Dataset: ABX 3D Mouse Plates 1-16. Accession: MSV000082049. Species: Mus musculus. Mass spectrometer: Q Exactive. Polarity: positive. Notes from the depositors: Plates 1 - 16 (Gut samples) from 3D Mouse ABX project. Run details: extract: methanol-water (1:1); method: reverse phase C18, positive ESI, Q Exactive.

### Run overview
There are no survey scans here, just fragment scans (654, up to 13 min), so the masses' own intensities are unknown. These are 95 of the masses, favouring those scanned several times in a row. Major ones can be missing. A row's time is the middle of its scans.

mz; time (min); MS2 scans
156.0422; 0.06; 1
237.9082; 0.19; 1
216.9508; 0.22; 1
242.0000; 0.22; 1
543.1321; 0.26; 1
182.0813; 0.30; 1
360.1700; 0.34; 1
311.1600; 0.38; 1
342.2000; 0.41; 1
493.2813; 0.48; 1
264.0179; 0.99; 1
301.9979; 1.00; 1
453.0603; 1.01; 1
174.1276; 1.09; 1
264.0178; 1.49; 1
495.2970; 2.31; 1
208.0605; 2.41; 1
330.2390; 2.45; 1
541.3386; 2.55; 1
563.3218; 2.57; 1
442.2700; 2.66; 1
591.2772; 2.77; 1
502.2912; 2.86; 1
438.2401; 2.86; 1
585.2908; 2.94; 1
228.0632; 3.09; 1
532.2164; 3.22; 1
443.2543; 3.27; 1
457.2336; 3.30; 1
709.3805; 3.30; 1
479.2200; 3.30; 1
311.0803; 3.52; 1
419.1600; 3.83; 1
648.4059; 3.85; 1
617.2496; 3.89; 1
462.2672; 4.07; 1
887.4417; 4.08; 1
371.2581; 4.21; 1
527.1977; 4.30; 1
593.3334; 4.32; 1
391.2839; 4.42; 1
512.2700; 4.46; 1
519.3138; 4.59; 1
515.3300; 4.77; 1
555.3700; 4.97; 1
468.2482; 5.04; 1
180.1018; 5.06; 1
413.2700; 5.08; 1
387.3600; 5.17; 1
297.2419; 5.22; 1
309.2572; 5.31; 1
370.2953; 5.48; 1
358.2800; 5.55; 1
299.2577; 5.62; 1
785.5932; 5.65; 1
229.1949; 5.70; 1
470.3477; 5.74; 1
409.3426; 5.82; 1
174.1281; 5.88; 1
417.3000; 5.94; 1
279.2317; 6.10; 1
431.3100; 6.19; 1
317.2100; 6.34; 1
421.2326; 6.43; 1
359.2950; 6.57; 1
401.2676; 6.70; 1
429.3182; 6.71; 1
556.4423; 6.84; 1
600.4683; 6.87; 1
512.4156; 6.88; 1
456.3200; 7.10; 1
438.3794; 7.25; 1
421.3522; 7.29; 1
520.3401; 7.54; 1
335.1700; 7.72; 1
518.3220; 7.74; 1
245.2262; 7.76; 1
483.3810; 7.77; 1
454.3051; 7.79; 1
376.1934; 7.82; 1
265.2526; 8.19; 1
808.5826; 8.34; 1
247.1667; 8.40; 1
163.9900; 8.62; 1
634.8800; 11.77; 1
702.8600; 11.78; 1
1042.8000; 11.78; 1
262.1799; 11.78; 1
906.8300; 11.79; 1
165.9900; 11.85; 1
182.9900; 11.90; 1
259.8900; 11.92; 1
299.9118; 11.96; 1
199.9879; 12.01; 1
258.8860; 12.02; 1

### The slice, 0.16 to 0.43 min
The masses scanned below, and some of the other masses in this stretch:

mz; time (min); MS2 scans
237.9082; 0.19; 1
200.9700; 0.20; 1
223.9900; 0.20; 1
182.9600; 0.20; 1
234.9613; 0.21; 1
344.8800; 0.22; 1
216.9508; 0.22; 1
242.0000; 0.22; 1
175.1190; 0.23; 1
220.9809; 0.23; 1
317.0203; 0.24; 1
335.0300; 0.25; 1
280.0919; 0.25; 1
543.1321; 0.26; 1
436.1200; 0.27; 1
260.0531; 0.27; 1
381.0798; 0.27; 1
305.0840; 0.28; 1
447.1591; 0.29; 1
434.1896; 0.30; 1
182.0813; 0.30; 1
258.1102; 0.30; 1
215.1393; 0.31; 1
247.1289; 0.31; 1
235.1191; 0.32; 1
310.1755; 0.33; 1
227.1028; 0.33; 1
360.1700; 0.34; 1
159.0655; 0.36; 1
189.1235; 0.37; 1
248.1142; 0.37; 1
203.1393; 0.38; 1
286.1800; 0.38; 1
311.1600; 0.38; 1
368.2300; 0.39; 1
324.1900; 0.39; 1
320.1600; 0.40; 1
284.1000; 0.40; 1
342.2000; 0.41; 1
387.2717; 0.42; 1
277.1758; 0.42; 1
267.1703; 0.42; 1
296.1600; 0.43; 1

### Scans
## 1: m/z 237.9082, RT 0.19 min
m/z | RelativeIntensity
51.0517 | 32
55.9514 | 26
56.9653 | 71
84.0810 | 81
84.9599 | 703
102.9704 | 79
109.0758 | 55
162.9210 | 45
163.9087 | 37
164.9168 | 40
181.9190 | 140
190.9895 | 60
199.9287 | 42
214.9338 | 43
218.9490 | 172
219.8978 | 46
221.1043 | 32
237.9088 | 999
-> Reads as inorganic or metal-containing ion.

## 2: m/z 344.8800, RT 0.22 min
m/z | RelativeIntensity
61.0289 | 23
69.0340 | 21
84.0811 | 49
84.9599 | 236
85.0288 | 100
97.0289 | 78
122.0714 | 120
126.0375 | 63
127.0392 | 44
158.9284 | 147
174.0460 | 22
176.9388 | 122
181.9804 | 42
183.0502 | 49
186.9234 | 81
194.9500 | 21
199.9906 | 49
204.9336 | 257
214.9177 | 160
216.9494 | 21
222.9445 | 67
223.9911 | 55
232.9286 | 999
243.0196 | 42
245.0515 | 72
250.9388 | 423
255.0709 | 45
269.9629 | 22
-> Reads as inorganic or metal-containing ion.

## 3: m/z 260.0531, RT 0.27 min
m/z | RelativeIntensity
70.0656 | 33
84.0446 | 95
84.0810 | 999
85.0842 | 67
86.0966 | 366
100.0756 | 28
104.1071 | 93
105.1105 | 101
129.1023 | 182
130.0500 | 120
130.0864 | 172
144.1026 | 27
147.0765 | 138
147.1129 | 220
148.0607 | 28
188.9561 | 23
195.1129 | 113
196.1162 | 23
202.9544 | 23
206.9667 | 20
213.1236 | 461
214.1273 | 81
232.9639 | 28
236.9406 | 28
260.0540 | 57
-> Best ion formula, uncertain: C6H15NO8P+. This spectrum alone may not be enough to confirm it.
Peak assignments: 84.0446 C4H6NO+ | 84.0810 C5H10N+ | 86.0966 C5H12N+ | 104.1071 C5H14NO+ | 130.0500 C5H8NO3+ | 130.0864 C6H12NO2+ | 260.0540 C6H15NO8P+ (precursor)
Structure candidates for C6H14NO8P [M+H]+, most likely first: glycero-3-phosphoserine, NC(COP(=O)(O)OCC(O)CO)C(=O)O 0.52 | NC(COP(=O)(O)OC(CO)CO)C(=O)O 0.03 | other 0.45

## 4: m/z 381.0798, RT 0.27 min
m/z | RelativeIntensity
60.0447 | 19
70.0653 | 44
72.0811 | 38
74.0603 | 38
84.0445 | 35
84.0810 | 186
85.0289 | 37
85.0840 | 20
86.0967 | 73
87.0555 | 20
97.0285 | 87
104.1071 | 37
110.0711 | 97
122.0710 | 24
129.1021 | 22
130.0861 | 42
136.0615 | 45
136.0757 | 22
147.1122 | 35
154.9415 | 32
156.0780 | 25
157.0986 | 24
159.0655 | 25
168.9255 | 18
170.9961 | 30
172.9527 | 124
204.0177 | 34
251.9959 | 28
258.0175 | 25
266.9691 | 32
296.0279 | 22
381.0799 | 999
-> Small ions: 159.0655 C7H11O4+, 136.0757 C8H10NO+, 122.0710 C6H8N3+, 110.0711 C5H8N3+, 104.1071 C5H14NO+, 97.0285 C5H5O2+, 87.0555 C3H7N2O+, 86.0967 C5H12N+, 85.0289 C4H5O2+, 84.0810 C5H10N+, 84.0445 C4H6NO+, 74.0603 C3H8NO+, 72.0811 C4H10N+, 70.0653 C4H8N+, 60.0447 C2H6NO+. Formula: undetermined. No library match.

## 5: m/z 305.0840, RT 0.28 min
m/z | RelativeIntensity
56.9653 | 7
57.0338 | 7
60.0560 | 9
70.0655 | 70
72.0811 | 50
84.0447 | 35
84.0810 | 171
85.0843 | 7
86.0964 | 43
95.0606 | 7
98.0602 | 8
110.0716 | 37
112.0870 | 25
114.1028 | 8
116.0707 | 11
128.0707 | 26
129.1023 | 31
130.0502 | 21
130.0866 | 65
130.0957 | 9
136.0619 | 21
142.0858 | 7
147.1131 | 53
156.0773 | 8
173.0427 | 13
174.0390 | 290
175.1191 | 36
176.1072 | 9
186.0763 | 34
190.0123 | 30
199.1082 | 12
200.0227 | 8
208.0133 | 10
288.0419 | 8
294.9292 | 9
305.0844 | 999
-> Small ions: 128.0707 C6H10NO2+, 112.0870 C5H10N3+, 86.0964 C5H12N+, 84.0810 C5H10N+, 84.0447 C4H6NO+, 72.0811 C4H10N+, 70.0655 C4H8N+. Tentative formulas, best first: C8H13N6O7+, score 0.09. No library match.

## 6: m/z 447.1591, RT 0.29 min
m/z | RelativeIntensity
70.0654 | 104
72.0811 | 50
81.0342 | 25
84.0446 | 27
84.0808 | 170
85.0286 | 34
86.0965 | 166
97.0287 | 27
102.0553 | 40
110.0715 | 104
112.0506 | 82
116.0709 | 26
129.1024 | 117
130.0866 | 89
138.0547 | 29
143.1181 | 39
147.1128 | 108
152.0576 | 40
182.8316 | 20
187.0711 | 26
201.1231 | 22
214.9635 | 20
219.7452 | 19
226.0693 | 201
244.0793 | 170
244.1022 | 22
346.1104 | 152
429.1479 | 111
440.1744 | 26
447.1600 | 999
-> Likely formula C16H28N2O11 ([M+Na]+, ion C16H28N2NaO11+). Class: Organooxygen compounds. This scan alone may not settle the call.
Peak assignments: 70.0654 C4H8N+ | 72.0811 C4H10N+ | 81.0342 C5H5O+ | 84.0446 C4H6NO+ | 84.0808 C5H10N+ | 85.0286 C4H5O2+ | 86.0965 C5H12N+ | 97.0287 C5H5O2+ | 102.0553 C4H8NO2+ | 116.0709 C5H10NO2+ | 129.1024 C6H13N2O+ | 130.0866 C6H12NO2+ | 138.0547 C7H8NO2+ | 143.1181 C7H15N2O+ | 147.1128 C6H15N2O2+ | 152.0576 C7H8N2O2+• | 187.0711 C7H11N2O4+ | 201.1231 C9H17N2O3+ | 226.0693 C8H13NNaO5+ | 244.0793 C8H15NNaO6+ | 244.1022 C7H18NO8+ | 346.1104 C12H21NNaO9+ | 429.1479 C16H26N2NaO10+ | 447.1600 C16H28N2NaO11+ (precursor)
Structure candidates for C16H28N2O11 [M+Na]+, most likely first: NAGOS-2, CC(=O)NC1C(O)OC(CO)C(OC2OC(CO)C(O)C(O)C2NC(C)=O)C1O 0.39 | CC(=O)NC1C(O)OC(COC2OC(CO)C(O)C(O)C2NC(C)=O)C(O)C1O 0.08 | GlcpNAc-(1->3)-GalpNAc, CC(=O)NC1C(OC2C(O)C(CO)OC(O)C2NC(C)=O)OC(CO)C(O)C1O 0.05 | N-Acetylgalactosaminyl-1-4-N-acetylglucosamine, CC(=O)NC(C=O)C(O)C(OC1OC(CO)C(O)C(O)C1NC(C)=O)C(O)CO 0.05 | CC(=O)NC1C(O)OC(CO)C(OC2C(CO)OC(O)C(NC(C)=O)C2O)C1O 0.04 | other 0.39

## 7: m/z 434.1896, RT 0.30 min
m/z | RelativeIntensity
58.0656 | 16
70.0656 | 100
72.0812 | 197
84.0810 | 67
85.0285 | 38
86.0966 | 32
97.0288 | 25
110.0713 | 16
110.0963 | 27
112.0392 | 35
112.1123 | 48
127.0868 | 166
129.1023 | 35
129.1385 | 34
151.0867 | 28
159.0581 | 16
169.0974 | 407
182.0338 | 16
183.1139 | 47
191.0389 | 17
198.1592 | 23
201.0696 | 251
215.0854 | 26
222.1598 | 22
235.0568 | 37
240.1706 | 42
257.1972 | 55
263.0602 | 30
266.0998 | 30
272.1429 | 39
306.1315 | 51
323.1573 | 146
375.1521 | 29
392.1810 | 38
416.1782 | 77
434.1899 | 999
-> Likely formula C17H31N5O4S2 ([M+H]+, ion C17H32N5O4S2+). Class: Carboxylic acids and derivatives.
Peak assignments: 58.0656 C3H8N+ | 70.0656 C4H8N+ | 72.0812 C4H10N+ | 84.0810 C5H10N+ | 85.0285 C4H5O2+ | 86.0966 C5H12N+ | 97.0288 C5H5O2+ | 110.0713 C5H8N3+ | 110.0963 C7H12N+ | 112.0392 C5H6NO2+ | 112.1123 C7H14N+ | 127.0868 C6H11N2O+ | 129.1023 C6H13N2O+ | 129.1385 C7H17N2+ | 151.0867 C8H11N2O+ | 169.0974 C8H13N2O2+ | 183.1139 C9H15N2O2+ | 191.0389 C8H7N4S+ | 222.1598 C12H20N3O+ | 235.0568 C8H15N2O2S2+ | 240.1706 C12H22N3O2+ | 257.1972 C12H25N4O2+ | 266.0998 C9H20N3O2S2+ | 272.1429 C12H22N3O2S+ | 306.1315 C12H24N3O2S2+ | 323.1573 C12H27N4O2S2+ | 375.1521 C15H27N4O3S2+ | 416.1782 C17H30N5O3S2+ | 434.1899 C17H32N5O4S2+ (precursor)

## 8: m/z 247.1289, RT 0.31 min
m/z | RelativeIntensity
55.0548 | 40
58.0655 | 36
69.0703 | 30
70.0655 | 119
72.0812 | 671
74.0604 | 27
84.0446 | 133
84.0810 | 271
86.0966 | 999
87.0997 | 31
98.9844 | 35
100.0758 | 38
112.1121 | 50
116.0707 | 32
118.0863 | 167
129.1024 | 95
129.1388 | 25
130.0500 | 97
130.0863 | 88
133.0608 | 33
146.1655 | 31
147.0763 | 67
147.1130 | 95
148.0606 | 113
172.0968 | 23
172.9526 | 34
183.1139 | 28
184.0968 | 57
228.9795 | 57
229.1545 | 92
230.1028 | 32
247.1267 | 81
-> Likely formula C10H18N2O5 ([M+H]+, ion C10H19N2O5+). Class: Carboxylic acids and derivatives.
Peak assignments: 70.0655 C4H8N+ | 72.0812 C4H10N+ | 84.0446 C4H6NO+ | 84.0810 C5H10N+ | 86.0966 C5H12N+ | 112.1121 C7H14N+ | 118.0863 C5H12NO2+ | 129.1024 C6H13N2O+ | 130.0500 C5H8NO3+ | 130.0863 C6H12NO2+ | 147.0763 C5H11N2O3+ | 147.1130 C6H15N2O2+ | 148.0606 C5H10NO4+ | 184.0968 C9H14NO3+ | 247.1267 C10H19N2O5+ (precursor)
Structure candidates for C10H18N2O5 [M+H]+, most likely first: Ile-Asp, CCC(C)C(N)C(=O)NC(CC(=O)O)C(=O)O 0.13 | Leu-Asp, CC(C)CC(N)C(=O)NC(CC(=O)O)C(=O)O 0.11 | Asp-Ile, CCC(C)C(NC(=O)C(N)CC(=O)O)C(=O)O 0.07 | other 0.69

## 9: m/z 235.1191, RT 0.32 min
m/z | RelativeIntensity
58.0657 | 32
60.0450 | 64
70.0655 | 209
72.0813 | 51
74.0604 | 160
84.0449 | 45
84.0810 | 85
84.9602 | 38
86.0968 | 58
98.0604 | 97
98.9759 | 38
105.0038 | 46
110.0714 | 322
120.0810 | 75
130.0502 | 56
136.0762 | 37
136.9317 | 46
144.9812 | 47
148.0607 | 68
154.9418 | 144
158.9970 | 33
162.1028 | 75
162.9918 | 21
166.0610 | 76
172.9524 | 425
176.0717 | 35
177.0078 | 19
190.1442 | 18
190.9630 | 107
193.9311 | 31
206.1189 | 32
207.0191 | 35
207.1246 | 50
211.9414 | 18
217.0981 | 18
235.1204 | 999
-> Composition C11H15N4O2+; not identified further. Class: Carboxylic acids and derivatives.
Peak assignments: 58.0657 C3H8N+ | 60.0450 C2H6NO+ | 70.0655 C4H8N+ | 72.0813 C4H10N+ | 74.0604 C3H8NO+ | 84.0449 C4H6NO+ | 84.0810 C5H10N+ | 86.0968 C5H12N+ | 98.0604 C5H8NO+ | 110.0714 C5H8N3+ | 120.0810 C8H10N+ | 136.0762 C8H10NO+ | 162.1028 C9H12N3+ | 166.0610 C7H8N3O2+ | 176.0717 C10H10NO2+ | 207.1246 C10H15N4O+ | 235.1204 C11H15N4O2+ (precursor)

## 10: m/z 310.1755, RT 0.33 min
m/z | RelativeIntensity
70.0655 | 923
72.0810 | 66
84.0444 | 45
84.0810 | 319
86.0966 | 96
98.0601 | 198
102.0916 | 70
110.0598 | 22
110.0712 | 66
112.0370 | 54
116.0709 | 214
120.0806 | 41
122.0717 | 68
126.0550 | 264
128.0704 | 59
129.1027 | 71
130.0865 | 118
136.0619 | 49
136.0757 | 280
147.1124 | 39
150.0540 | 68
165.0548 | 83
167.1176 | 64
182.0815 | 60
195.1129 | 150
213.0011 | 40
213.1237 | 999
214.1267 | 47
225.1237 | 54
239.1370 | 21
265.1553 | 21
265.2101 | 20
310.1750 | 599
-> [M+H]+ of C15H23N3O4; probably Pro-Pro-Pro, O=C(O)C1CCCN1C(=O)C1CCCN1C(=O)C1CCCN1 or a near isomer. Class: Polypeptides.
Peak assignments: 70.0655 C4H8N+ | 72.0810 C4H10N+ | 84.0444 C4H6NO+ | 84.0810 C5H10N+ | 86.0966 C5H12N+ | 98.0601 C5H8NO+ | 102.0916 C5H12NO+ | 110.0712 C5H8N3+ | 116.0709 C5H10NO2+ | 120.0806 C8H10N+ | 122.0717 C6H8N3+ | 126.0550 C6H8NO2+ | 128.0704 C6H10NO2+ | 129.1027 C6H13N2O+ | 130.0865 C6H12NO2+ | 136.0757 C8H10NO+ | 165.0548 C9H9O3+ | 167.1176 C9H15N2O+ | 182.0815 C9H12NO3+ | 195.1129 C10H15N2O2+ | 213.1237 C10H17N2O3+ | 225.1237 C11H17N2O3+ | 310.1750 C15H24N3O4+ (precursor)

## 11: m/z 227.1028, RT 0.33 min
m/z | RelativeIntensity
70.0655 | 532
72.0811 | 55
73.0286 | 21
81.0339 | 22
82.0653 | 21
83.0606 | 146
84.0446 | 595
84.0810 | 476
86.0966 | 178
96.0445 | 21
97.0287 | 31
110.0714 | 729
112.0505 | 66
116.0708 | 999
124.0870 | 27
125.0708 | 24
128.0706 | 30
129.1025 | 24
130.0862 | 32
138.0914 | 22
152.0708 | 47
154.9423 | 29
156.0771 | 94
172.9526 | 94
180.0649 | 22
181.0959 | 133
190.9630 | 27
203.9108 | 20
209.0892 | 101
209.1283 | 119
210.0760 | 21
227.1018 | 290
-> Likely formula C10H14N2O4 ([M+H]+, ion C10H15N2O4+). Class: Carboxylic acids and derivatives.
Peak assignments: 70.0655 C4H8N+ | 72.0811 C4H10N+ | 83.0606 C4H7N2+ | 84.0446 C4H6NO+ | 84.0810 C5H10N+ | 86.0966 C5H12N+ | 116.0708 C5H10NO2+ | 152.0708 C8H10NO2+ | 227.1018 C10H15N2O4+ (precursor)
Structure candidates for C10H14N2O4 [M+H]+, most likely first: PyroGlu-Pro, O=C1CCC(C(=O)N2CCCC2C(=O)O)N1 0.20 | CC1=NC(C(=O)N2CCCC2C(=O)O)CO1 0.03 | other 0.77

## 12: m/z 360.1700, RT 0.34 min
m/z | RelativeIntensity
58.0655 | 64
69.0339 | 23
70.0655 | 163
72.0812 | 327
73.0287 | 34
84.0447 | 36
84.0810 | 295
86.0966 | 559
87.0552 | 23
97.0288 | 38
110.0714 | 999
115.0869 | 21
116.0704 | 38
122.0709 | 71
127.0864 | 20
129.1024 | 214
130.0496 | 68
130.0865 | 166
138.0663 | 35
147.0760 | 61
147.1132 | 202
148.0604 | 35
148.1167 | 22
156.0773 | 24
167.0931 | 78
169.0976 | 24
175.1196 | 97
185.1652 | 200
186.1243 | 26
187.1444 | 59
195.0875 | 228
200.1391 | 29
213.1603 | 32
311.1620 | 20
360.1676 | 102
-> Small ions: 167.0931 C7H11N4O+, 147.1132 C6H15N2O2+, 147.0760 C5H11N2O3+, 130.0865 C6H12NO2+, 130.0496 C5H8NO3+, 129.1024 C6H13N2O+, 122.0709 C6H8N3+, 110.0714 C5H8N3+, 86.0966 C5H12N+, 84.0810 C5H10N+, 72.0812 C4H10N+, 70.0655 C4H8N+, 58.0655 C3H8N+. Tentative formulas, best first: C14H26N5O4S+, score 0.18. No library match.

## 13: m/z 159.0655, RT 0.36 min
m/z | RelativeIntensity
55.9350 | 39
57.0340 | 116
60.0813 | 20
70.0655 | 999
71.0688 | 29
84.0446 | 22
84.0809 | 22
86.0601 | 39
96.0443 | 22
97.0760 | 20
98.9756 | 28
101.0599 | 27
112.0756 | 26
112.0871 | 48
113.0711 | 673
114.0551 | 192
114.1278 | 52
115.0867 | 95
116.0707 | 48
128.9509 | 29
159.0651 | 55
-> Small ions: 114.0551 C5H8NO2+, 113.0711 C5H9N2O+, 57.0340 C3H5O+. Formula: undetermined. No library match.

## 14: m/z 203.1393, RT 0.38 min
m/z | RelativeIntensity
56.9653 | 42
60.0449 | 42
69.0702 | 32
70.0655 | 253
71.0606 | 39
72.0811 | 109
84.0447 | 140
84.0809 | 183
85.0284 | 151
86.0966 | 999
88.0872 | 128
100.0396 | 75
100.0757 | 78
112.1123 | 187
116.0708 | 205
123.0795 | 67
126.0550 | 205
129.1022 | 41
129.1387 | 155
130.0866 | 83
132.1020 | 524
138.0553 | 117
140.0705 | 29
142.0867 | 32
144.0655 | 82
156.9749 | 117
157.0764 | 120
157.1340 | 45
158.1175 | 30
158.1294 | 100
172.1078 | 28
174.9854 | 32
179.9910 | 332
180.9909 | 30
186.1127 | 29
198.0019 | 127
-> Composition C9H19N2O3+; not identified further. Class: Carboxylic acids and derivatives. This scan alone may not settle the call.
Peak assignments: 60.0449 C2H6NO+ | 70.0655 C4H8N+ | 72.0811 C4H10N+ | 84.0447 C4H6NO+ | 84.0809 C5H10N+ | 85.0284 C4H5O2+ | 86.0966 C5H12N+ | 100.0396 C4H6NO2+ | 100.0757 C5H10NO+ | 112.1123 C7H14N+ | 116.0708 C5H10NO2+ | 126.0550 C6H8NO2+ | 129.1022 C6H13N2O+ | 129.1387 C7H17N2+ | 130.0866 C6H12NO2+ | 132.1020 C6H14NO2+ | 144.0655 C6H10NO3+ | 157.1340 C8H17N2O+

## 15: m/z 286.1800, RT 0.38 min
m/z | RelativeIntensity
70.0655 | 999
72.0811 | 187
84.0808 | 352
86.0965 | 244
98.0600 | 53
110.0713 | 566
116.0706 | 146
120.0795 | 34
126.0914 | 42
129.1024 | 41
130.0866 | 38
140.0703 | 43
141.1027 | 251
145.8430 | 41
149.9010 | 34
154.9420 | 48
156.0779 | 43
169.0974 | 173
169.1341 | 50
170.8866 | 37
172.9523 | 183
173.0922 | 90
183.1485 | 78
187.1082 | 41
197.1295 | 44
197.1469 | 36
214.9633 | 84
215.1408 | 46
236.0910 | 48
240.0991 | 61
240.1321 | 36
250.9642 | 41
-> Small ions: 116.0706 C5H10NO2+, 110.0713 C5H8N3+, 98.0600 C5H8NO+, 86.0965 C5H12N+, 84.0808 C5H10N+, 72.0811 C4H10N+, 70.0655 C4H8N+. Formula: undetermined. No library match.

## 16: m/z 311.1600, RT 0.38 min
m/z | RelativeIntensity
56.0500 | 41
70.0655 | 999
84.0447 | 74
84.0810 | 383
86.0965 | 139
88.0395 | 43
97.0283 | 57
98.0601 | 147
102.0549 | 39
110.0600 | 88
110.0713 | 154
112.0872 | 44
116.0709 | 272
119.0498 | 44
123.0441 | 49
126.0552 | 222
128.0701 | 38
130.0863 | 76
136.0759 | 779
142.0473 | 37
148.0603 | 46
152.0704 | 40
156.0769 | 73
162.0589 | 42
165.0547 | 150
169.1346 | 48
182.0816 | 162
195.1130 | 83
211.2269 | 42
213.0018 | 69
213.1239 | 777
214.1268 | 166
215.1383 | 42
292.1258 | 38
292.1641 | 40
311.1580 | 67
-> Best ion formula, uncertain: C15H23N2O5+.
Peak assignments: 56.0500 C3H6N+ | 70.0655 C4H8N+ | 84.0447 C4H6NO+ | 84.0810 C5H10N+ | 86.0965 C5H12N+ | 88.0395 C3H6NO2+ | 97.0283 C5H5O2+ | 98.0601 C5H8NO+ | 110.0600 C6H8NO+ | 116.0709 C5H10NO2+ | 119.0498 C8H7O+ | 123.0441 C7H7O2+ | 126.0552 C6H8NO2+ | 130.0863 C6H12NO2+ | 136.0759 C8H10NO+ | 148.0603 C5H10NO4+ | 152.0704 C8H10NO2+ | 165.0547 C9H9O3+ | 169.1346 C9H17N2O+ | 182.0816 C9H12NO3+ | 195.1130 C10H15N2O2+ | 213.1239 C10H17N2O3+ | 311.1580 C15H23N2O5+ (precursor)

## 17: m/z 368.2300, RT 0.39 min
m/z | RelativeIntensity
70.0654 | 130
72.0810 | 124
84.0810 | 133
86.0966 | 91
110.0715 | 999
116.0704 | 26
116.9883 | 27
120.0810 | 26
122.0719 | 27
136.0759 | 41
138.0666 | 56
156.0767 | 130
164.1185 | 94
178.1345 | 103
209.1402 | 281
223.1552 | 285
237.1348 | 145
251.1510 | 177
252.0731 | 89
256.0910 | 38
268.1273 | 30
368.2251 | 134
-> Likely formula C17H29N5O4 ([M+H]+, ion C17H30N5O4+).
Peak assignments: 70.0654 C4H8N+ | 72.0810 C4H10N+ | 84.0810 C5H10N+ | 86.0966 C5H12N+ | 110.0715 C5H8N3+ | 136.0759 C8H10NO+ | 138.0666 C6H8N3O+ | 156.0767 C6H10N3O2+ | 164.1185 C9H14N3+ | 178.1345 C10H16N3+ | 209.1402 C10H17N4O+ | 223.1552 C11H19N4O+ | 237.1348 C11H17N4O2+ | 251.1510 C12H19N4O2+
Structure candidates for C17H29N5O4 [M+H]+, most likely first: CC(C)CC(NC(=O)C(NC(=O)C(N)Cc1cnc[nH]1)C(C)C)C(=O)O 0.12 | CCC(C)C(NC(=O)C(NC(=O)C(N)Cc1cnc[nH]1)C(C)C)C(=O)O 0.09 | other 0.79

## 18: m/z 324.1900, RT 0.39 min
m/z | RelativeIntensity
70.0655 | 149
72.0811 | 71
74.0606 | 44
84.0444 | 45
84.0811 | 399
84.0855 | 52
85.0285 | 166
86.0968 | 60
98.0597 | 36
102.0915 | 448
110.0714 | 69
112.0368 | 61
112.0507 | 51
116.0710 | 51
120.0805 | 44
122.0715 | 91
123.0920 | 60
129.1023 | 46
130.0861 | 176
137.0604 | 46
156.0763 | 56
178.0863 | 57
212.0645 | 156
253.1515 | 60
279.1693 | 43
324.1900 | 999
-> Best ion formula, uncertain: C14H27N3NaO4+. This ion alone may not settle the call.
Peak assignments: 70.0655 C4H8N+ | 72.0811 C4H10N+ | 74.0606 C3H8NO+ | 84.0444 C4H6NO+ | 84.0811 C5H10N+ | 85.0285 C4H5O2+ | 86.0968 C5H12N+ | 98.0597 C5H8NO+ | 102.0915 C5H12NO+ | 110.0714 C5H8N3+ | 112.0368 C3H7NNaO2+ | 112.0507 C4H6N3O+ | 116.0710 C5H10NO2+ | 120.0805 C8H10N+ | 122.0715 C6H8N3+ | 123.0920 C7H11N2+ | 129.1023 C6H13N2O+ | 130.0861 C6H12NO2+ | 137.0604 C8H9O2+ | 156.0763 C6H10N3O2+ | 178.0863 C10H12NO2+ | 212.0645 C6H11N3NaO4+ | 253.1515 C11H22N2NaO3+ | 279.1693 C13H24N2NaO3+ | 324.1900 C14H27N3NaO4+ (precursor)

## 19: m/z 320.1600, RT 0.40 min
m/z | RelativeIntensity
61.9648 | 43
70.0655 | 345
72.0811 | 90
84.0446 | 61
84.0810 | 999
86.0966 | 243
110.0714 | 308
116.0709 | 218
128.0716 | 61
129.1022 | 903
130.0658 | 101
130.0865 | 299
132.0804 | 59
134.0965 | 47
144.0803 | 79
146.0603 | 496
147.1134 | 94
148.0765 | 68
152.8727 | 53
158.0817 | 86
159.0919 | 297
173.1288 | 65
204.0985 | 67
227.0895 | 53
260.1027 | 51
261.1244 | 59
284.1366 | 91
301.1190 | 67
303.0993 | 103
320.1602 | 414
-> Likely formula C16H21N3O4 ([M+H]+, ion C16H22N3O4+).
Peak assignments: 70.0655 C4H8N+ | 72.0811 C4H10N+ | 84.0446 C4H6NO+ | 84.0810 C5H10N+ | 86.0966 C5H12N+ | 110.0714 C5H8N3+ | 116.0709 C5H10NO2+ | 128.0716 C6H10NO2+ | 129.1022 C6H13N2O+ | 130.0658 C9H8N+ | 130.0865 C6H12NO2+ | 132.0804 C9H10N+ | 134.0965 C9H12N+ | 144.0803 C10H10N+ | 146.0603 C9H8NO+ | 147.1134 C6H15N2O2+ | 148.0765 C9H10NO+ | 158.0817 C7H12NO3+ | 159.0919 C10H11N2+ | 173.1288 C8H17N2O2+ | 204.0985 C7H14N3O4+ | 260.1027 C13H14N3O3+ | 261.1244 C14H17N2O3+ | 320.1602 C16H22N3O4+ (precursor)
Structure candidates for C16H21N3O4 [M+H]+, most likely first: NCCCCC(NC(=O)Cc1c[nH]c2ccc(O)cc12)C(=O)O (in silico) 0.12 | NCCCC(NC(Cc1c[nH]c2ccccc12)C(=O)O)C(=O)O 0.04 | other 0.84

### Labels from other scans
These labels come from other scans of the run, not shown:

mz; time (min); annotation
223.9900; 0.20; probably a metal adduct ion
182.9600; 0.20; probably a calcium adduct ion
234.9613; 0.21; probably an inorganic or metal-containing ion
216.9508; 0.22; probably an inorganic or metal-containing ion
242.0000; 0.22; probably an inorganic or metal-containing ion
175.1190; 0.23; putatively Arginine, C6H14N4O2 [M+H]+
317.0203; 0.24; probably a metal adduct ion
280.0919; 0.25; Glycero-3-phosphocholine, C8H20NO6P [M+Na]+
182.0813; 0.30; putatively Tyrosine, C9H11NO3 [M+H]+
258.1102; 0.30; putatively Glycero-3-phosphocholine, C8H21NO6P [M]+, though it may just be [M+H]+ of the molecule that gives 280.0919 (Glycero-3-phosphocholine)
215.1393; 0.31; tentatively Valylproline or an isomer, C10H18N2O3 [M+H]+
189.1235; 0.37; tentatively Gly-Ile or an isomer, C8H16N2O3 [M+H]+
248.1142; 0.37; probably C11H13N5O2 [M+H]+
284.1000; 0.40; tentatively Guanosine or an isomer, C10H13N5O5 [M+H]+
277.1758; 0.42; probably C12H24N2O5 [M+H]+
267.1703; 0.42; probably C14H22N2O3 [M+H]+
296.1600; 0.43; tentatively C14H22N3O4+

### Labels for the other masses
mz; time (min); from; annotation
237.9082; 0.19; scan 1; probably an inorganic or metal-containing ion
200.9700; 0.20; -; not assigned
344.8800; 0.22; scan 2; probably an inorganic or metal-containing ion
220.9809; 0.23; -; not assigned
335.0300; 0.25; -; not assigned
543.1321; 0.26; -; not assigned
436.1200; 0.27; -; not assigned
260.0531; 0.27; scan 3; tentatively C6H15NO8P+
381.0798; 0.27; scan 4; not assigned
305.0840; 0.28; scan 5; not assigned
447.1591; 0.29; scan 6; probably C16H28N2O11 [M+Na]+
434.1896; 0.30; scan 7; probably C17H31N5O4S2 [M+H]+
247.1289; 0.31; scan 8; probably C10H18N2O5 [M+H]+
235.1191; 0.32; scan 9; C11H15N4O2+
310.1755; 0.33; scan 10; likely Pro-Pro-Pro or an isomer, C15H23N3O4 [M+H]+
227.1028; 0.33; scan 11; probably C10H14N2O4 [M+H]+
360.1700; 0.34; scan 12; not assigned
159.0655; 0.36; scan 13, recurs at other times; not assigned (perhaps background, or a peak's tail)
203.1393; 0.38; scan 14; probably C9H19N2O3+
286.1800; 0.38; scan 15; not assigned
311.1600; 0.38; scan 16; tentatively C15H23N2O5+
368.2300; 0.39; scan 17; probably C17H29N5O4 [M+H]+
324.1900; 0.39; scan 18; tentatively C14H27N3NaO4+
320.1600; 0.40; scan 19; probably C16H21N3O4 [M+H]+
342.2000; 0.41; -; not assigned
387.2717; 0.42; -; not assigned